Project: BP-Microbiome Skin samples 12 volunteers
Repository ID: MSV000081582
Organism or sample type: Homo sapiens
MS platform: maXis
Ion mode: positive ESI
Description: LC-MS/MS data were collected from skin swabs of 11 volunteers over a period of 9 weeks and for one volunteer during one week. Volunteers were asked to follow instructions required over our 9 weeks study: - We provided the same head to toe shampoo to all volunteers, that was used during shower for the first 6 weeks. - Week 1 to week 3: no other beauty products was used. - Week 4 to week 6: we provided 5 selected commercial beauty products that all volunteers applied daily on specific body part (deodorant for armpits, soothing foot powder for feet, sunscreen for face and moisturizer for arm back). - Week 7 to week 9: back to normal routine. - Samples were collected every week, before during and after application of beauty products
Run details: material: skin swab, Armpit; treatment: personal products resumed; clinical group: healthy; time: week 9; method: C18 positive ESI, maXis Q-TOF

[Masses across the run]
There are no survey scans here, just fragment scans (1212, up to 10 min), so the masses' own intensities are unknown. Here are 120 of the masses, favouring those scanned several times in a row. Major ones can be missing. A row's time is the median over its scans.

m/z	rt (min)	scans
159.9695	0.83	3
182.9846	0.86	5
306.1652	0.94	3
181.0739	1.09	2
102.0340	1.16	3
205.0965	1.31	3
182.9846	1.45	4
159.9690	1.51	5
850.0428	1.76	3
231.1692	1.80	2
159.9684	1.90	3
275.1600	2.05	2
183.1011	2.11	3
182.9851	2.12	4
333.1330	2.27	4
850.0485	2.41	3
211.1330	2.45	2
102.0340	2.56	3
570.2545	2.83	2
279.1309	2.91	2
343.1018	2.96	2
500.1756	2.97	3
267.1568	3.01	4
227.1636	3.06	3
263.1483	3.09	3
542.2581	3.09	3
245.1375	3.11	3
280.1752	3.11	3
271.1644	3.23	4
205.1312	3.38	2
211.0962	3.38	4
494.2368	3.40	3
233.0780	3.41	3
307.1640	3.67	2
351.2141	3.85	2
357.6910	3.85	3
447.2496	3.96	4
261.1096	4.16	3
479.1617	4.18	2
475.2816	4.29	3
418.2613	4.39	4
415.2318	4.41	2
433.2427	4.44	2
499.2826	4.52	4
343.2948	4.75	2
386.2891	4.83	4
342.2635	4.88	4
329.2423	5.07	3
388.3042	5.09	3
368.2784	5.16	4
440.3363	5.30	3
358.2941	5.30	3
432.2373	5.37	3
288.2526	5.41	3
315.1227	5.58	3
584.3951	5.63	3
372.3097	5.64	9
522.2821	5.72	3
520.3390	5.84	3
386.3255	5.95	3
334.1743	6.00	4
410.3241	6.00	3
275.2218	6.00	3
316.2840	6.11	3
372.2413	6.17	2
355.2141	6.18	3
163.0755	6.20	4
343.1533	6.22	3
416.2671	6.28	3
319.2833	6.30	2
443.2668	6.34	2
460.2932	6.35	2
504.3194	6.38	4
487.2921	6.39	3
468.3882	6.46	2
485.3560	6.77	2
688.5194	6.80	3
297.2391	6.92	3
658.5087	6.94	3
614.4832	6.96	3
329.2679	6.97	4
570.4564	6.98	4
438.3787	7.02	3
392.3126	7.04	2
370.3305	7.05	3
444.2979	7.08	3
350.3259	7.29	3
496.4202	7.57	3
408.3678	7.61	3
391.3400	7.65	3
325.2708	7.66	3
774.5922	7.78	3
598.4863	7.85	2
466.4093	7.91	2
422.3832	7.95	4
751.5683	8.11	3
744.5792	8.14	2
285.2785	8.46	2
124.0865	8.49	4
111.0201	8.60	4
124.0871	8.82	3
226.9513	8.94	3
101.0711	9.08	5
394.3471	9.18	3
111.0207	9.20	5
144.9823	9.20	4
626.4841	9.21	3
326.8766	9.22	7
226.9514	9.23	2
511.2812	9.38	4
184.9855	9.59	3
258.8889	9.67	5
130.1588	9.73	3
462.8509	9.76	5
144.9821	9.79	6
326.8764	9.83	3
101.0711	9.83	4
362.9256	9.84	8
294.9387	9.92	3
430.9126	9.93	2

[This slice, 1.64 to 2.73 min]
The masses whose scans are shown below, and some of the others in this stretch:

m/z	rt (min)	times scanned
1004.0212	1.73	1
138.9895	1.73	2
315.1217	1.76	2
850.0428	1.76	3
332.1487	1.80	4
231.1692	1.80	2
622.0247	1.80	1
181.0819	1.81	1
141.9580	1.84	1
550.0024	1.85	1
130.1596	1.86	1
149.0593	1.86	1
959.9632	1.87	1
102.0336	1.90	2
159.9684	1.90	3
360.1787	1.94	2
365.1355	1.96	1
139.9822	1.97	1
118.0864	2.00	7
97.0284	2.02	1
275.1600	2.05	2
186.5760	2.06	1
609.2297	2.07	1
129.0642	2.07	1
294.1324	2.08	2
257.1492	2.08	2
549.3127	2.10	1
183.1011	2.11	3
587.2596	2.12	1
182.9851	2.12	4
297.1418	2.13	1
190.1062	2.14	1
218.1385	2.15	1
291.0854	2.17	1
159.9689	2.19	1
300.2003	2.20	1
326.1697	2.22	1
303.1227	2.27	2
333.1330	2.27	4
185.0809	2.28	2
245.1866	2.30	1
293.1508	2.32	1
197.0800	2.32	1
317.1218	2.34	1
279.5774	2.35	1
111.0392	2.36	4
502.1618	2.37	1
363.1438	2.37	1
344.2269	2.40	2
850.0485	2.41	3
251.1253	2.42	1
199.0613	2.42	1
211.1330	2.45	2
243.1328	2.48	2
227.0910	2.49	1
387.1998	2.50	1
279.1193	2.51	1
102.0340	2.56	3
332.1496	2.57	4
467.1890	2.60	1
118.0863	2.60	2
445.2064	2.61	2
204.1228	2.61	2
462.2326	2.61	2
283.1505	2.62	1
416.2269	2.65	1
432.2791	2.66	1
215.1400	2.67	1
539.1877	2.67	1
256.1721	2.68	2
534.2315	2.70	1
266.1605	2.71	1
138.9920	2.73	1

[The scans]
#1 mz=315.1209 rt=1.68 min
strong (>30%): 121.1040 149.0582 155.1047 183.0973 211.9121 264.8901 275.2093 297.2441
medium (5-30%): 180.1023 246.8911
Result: Tentative composition C18H19O5+. Another ion of the same compound would help confirm this. Much of the strong signal is not assigned to this ion.

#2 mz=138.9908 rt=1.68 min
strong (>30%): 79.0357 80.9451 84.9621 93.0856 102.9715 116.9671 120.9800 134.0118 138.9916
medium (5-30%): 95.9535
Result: Likely inorganic or metal-containing ion.

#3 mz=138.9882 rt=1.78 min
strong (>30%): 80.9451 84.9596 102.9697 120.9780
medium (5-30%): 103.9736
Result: Likely inorganic or metal-containing ion. A better scan would help confirm this.

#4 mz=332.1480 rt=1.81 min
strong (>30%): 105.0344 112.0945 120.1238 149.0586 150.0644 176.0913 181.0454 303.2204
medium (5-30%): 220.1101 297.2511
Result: Ion formula C18H22NO5+; adduct and structure open. A better scan would help confirm this. Much of the strong signal is not assigned to this ion.

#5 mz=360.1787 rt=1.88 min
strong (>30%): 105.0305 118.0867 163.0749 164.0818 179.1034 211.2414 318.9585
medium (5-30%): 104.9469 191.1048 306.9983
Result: Tentative composition C20H26NO5+. A better scan would help confirm this.

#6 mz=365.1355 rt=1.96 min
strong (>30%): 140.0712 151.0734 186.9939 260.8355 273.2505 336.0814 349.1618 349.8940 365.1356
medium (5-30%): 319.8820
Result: Tentative composition C20H22NaO5+. Another ion of the same compound would help confirm this. Much of the strong signal is not assigned to this ion.

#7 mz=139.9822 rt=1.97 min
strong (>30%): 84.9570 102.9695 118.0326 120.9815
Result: Likely inorganic or metal-containing ion. A better scan would help confirm this.

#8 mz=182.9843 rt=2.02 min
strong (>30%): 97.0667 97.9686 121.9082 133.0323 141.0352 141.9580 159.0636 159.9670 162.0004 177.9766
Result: Likely inorganic or metal-containing ion. A better scan would help confirm this.

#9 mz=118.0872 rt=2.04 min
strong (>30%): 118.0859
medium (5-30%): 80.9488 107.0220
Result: Tentative composition C5H12NO2+. A better scan would help confirm this.

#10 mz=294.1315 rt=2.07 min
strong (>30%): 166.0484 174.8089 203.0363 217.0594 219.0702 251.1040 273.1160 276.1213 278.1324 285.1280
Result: Tentative composition C15H20NO5+. A better scan would help confirm this. Much of the strong signal is not assigned to this ion.

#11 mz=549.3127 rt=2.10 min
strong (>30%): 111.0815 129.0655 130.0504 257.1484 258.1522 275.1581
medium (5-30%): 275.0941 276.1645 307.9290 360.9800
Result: Ion formula C24H45N4O10+; adduct and structure open. A better scan would help confirm this.
Peak assignments:
- 275.1581 C12H23N2O5+
- 257.1484 C12H21N2O4+
- 130.0504 C5H8NO3+
- 129.0655 C5H9N2O2+
- 111.0815 C7H11O+

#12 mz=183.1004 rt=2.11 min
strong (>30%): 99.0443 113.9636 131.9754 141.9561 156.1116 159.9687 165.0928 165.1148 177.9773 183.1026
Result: Ion formula C10H15O3+; adduct and structure open. A better scan would help confirm this. Much of the strong signal is not assigned to this ion.

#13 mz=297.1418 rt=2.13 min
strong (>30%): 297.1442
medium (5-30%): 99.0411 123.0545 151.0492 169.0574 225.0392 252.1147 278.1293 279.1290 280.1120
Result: Tentative composition C12H22N2NaO5+. A better scan would help confirm this.

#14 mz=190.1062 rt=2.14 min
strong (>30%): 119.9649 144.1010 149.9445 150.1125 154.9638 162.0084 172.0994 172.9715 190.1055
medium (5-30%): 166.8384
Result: Ion formula C8H16NO4+; adduct and structure open. A better scan would help confirm this.

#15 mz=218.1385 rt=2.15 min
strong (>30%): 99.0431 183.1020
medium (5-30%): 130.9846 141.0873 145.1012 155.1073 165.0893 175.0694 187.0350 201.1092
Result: Ion formula C10H20NO4+; adduct and structure open.

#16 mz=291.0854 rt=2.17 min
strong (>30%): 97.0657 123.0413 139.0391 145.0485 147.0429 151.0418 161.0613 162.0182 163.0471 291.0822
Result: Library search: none. No formula scored well. By mass alone: 97.0657 C6H9O+.

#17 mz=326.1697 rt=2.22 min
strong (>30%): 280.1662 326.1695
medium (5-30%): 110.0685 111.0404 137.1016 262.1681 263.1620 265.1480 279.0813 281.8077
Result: Tentative composition C15H24N3O5+. A better scan would help confirm this.

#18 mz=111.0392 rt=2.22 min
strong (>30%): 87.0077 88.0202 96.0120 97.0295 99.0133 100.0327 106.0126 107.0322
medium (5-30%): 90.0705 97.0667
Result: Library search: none. No formula scored well.

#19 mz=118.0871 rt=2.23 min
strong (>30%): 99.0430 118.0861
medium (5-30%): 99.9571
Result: Tentative composition C5H12NO2+. A better scan would help confirm this.

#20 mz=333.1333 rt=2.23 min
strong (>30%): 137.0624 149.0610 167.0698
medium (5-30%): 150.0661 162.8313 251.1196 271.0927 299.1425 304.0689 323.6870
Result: Tentative composition C18H21O6+. Much of the strong signal is not assigned to this ion.

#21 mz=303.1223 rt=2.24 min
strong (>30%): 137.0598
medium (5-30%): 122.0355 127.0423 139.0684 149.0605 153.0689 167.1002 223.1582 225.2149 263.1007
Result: Tentative composition C17H19O5+. Much of the strong signal is not assigned to this ion.

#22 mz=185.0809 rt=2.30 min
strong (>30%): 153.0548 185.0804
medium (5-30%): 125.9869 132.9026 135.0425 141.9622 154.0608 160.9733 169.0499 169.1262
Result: Tentative composition C9H13O4+.

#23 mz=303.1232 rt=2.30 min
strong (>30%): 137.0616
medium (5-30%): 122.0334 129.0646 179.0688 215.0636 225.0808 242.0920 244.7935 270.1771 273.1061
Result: Tentative composition C17H19O5+. A better scan would help confirm this. Much of the strong signal is not assigned to this ion.

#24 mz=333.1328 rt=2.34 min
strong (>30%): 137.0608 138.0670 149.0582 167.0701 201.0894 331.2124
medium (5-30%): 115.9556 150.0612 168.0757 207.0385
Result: Tentative composition C18H21O6+.
Peak assignments:
- 201.0894 C13H13O2+ (C5H8O4 lost)
- 167.0701 C9H11O3+ (C9H10O3 lost)
- 149.0582 C9H9O2+ (C9H12O4 lost)
- 137.0608 C8H9O2+ (C10H12O4 lost)

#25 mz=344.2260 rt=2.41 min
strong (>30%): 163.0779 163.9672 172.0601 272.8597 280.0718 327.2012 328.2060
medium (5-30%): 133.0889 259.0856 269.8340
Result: Ion formula C14H34NO8+; adduct and structure open. A better scan would help confirm this. Much of the strong signal is not assigned to this ion.

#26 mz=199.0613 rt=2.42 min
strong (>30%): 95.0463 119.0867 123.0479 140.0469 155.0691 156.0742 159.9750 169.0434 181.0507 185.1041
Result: Tentatively Syringic acid, COc1cc(C(=O)O)cc(OC)c1O or a related isomer (C9H10O5, [M+H]+).

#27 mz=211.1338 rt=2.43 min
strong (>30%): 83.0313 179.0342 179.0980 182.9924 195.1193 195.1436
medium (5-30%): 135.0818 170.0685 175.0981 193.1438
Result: Ion formula C12H19O3+; adduct and structure open. A better scan would help confirm this. Much of the strong signal is not assigned to this ion.

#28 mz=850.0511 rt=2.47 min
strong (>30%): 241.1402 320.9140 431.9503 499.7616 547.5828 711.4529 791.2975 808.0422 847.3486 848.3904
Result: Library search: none. No formula scored well. Neutral losses: C2H2O to 808.0422.

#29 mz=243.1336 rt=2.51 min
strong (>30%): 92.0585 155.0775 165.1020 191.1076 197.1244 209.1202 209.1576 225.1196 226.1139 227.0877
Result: Tentative composition C11H19N2O4+. A better scan would help confirm this. Much of the strong signal is not assigned to this ion.

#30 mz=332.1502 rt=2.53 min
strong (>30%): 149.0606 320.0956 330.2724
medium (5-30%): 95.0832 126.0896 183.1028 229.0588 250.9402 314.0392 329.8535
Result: Tentative composition C18H22NO5+. A better scan would help confirm this. Much of the strong signal is not assigned to this ion.

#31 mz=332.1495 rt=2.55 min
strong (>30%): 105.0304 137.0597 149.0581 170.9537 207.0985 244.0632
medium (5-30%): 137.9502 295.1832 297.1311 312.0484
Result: Tentative composition C18H22NO5+. A better scan would help confirm this. Much of the strong signal is not assigned to this ion.

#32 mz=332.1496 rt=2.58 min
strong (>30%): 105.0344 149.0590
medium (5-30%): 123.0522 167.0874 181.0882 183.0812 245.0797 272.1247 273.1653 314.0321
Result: Tentative composition C18H22NO5+.
Peak assignments:
- 245.0797 C14H13O4+ (C4H9NO lost)
- 183.0812 C13H11O+ (C5H11NO4 lost)
- 149.0590 C9H9O2+ (C9H13NO3 lost)
- 105.0344 C7H5O+

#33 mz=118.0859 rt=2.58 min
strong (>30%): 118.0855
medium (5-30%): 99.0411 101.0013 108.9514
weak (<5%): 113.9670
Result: Tentative composition C5H12NO2+. A better scan would help confirm this.

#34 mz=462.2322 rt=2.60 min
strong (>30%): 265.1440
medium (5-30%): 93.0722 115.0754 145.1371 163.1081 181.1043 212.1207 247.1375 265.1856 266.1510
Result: Tentative composition C21H36NO10+. A better scan would help confirm this.
Peak assignments:
- 265.1440 C15H21O4+ (C6H15NO6 lost)
- 115.0754 C6H11O2+

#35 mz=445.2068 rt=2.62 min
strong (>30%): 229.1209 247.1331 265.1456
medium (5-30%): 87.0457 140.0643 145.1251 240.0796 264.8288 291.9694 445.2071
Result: Tentative composition C21H33O10+. A better scan would help confirm this. Much of the strong signal is not assigned to this ion.

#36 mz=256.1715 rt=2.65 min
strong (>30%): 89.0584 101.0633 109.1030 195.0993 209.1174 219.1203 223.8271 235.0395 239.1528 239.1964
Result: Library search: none. No formula scored well.

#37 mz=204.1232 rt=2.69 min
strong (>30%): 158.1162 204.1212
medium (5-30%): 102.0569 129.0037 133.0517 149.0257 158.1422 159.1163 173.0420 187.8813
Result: Tentative composition C9H18NO4+.

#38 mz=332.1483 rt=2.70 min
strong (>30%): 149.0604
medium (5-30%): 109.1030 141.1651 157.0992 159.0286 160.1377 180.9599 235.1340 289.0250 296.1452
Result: Tentative composition C18H22NO5+. A better scan would help confirm this. Much of the strong signal is not assigned to this ion.

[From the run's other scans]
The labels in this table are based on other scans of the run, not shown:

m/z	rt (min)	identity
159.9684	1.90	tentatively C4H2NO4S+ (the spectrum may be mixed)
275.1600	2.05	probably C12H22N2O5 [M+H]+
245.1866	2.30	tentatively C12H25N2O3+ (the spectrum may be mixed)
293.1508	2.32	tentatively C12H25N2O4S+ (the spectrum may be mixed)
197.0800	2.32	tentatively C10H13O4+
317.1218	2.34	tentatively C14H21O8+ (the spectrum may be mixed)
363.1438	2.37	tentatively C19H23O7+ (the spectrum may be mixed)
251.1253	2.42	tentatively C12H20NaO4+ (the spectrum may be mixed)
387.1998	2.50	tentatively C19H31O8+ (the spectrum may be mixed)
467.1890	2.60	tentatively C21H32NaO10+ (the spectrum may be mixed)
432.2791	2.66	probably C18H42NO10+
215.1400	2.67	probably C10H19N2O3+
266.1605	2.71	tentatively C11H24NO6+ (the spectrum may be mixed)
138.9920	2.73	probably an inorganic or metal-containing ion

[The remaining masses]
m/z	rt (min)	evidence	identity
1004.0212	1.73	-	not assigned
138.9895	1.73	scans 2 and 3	probably an inorganic or metal-containing ion
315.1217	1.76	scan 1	tentatively C18H19O5+ (the spectrum may be mixed)
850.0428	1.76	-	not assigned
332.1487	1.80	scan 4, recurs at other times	probably C18H22NO5+ (the spectrum may be mixed) (perhaps background, or a peak's tail)
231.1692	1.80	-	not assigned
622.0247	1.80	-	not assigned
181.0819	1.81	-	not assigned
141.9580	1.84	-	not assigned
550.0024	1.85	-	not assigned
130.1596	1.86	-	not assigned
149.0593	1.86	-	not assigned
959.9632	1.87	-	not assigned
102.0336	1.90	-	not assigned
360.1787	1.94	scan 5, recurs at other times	tentatively C20H26NO5+ (perhaps background, or a peak's tail)
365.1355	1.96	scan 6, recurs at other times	tentatively C20H22NaO5+ (the spectrum may be mixed) (perhaps background, or a peak's tail)
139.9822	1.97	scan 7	probably an inorganic or metal-containing ion
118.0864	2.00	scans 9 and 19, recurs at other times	tentatively C5H12NO2+ (perhaps background, or a peak's tail)
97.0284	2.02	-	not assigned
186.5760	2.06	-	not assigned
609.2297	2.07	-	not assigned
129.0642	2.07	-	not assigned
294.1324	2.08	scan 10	tentatively C15H20NO5+ (the spectrum may be mixed)
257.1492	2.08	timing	probably [M+H-H2O]+ of the molecule that gives 275.1600 (C12H22N2O5)
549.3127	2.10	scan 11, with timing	probably [2M+H]+ of the molecule that gives 275.1600 (C12H22N2O5)
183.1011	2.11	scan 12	probably C10H15O3+ (the spectrum may be mixed)
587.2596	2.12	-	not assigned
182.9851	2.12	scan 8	probably an inorganic or metal-containing ion
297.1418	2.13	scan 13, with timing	probably [M+Na]+ of the molecule that gives 275.1600 (C12H22N2O5)
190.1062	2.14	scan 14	probably C8H16NO4+
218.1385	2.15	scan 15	probably C10H20NO4+
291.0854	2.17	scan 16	not assigned
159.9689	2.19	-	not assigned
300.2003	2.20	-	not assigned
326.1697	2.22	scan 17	tentatively C15H24N3O5+
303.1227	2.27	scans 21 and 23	tentatively C17H19O5+ (the spectrum may be mixed)
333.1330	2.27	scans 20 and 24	tentatively C18H21O6+ (the spectrum may be mixed)
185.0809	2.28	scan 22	tentatively C9H13O4+
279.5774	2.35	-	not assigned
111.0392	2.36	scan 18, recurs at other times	not assigned (perhaps background, or a peak's tail)
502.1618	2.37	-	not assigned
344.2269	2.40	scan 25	probably C14H34NO8+ (the spectrum may be mixed)
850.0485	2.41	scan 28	not assigned
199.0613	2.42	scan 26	tentatively Syringic acid or an isomer, C9H10O5 [M+H]+
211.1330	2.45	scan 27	probably C12H19O3+ (the spectrum may be mixed)
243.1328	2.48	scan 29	tentatively C11H19N2O4+ (the spectrum may be mixed)
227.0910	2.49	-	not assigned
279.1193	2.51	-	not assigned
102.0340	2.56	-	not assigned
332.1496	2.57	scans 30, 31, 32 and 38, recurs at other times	tentatively C18H22NO5+ (the spectrum may be mixed) (perhaps background, or a peak's tail)
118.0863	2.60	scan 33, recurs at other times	tentatively C5H12NO2+ (perhaps background, or a peak's tail)
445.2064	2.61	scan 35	tentatively C21H33O10+ (the spectrum may be mixed)
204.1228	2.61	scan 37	tentatively C9H18NO4+
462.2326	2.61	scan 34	tentatively C21H36NO10+
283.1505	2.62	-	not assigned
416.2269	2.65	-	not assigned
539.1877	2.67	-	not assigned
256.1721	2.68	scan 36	not assigned
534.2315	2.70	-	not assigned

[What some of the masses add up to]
- At 2.05 min, 4 masses probably come from one molecule, C12H22N2O5: 275.1600 [M+H]+, 297.1418 [M+Na]+, 257.1492 [M+H-H2O]+ and 549.3127 [2M+H]+.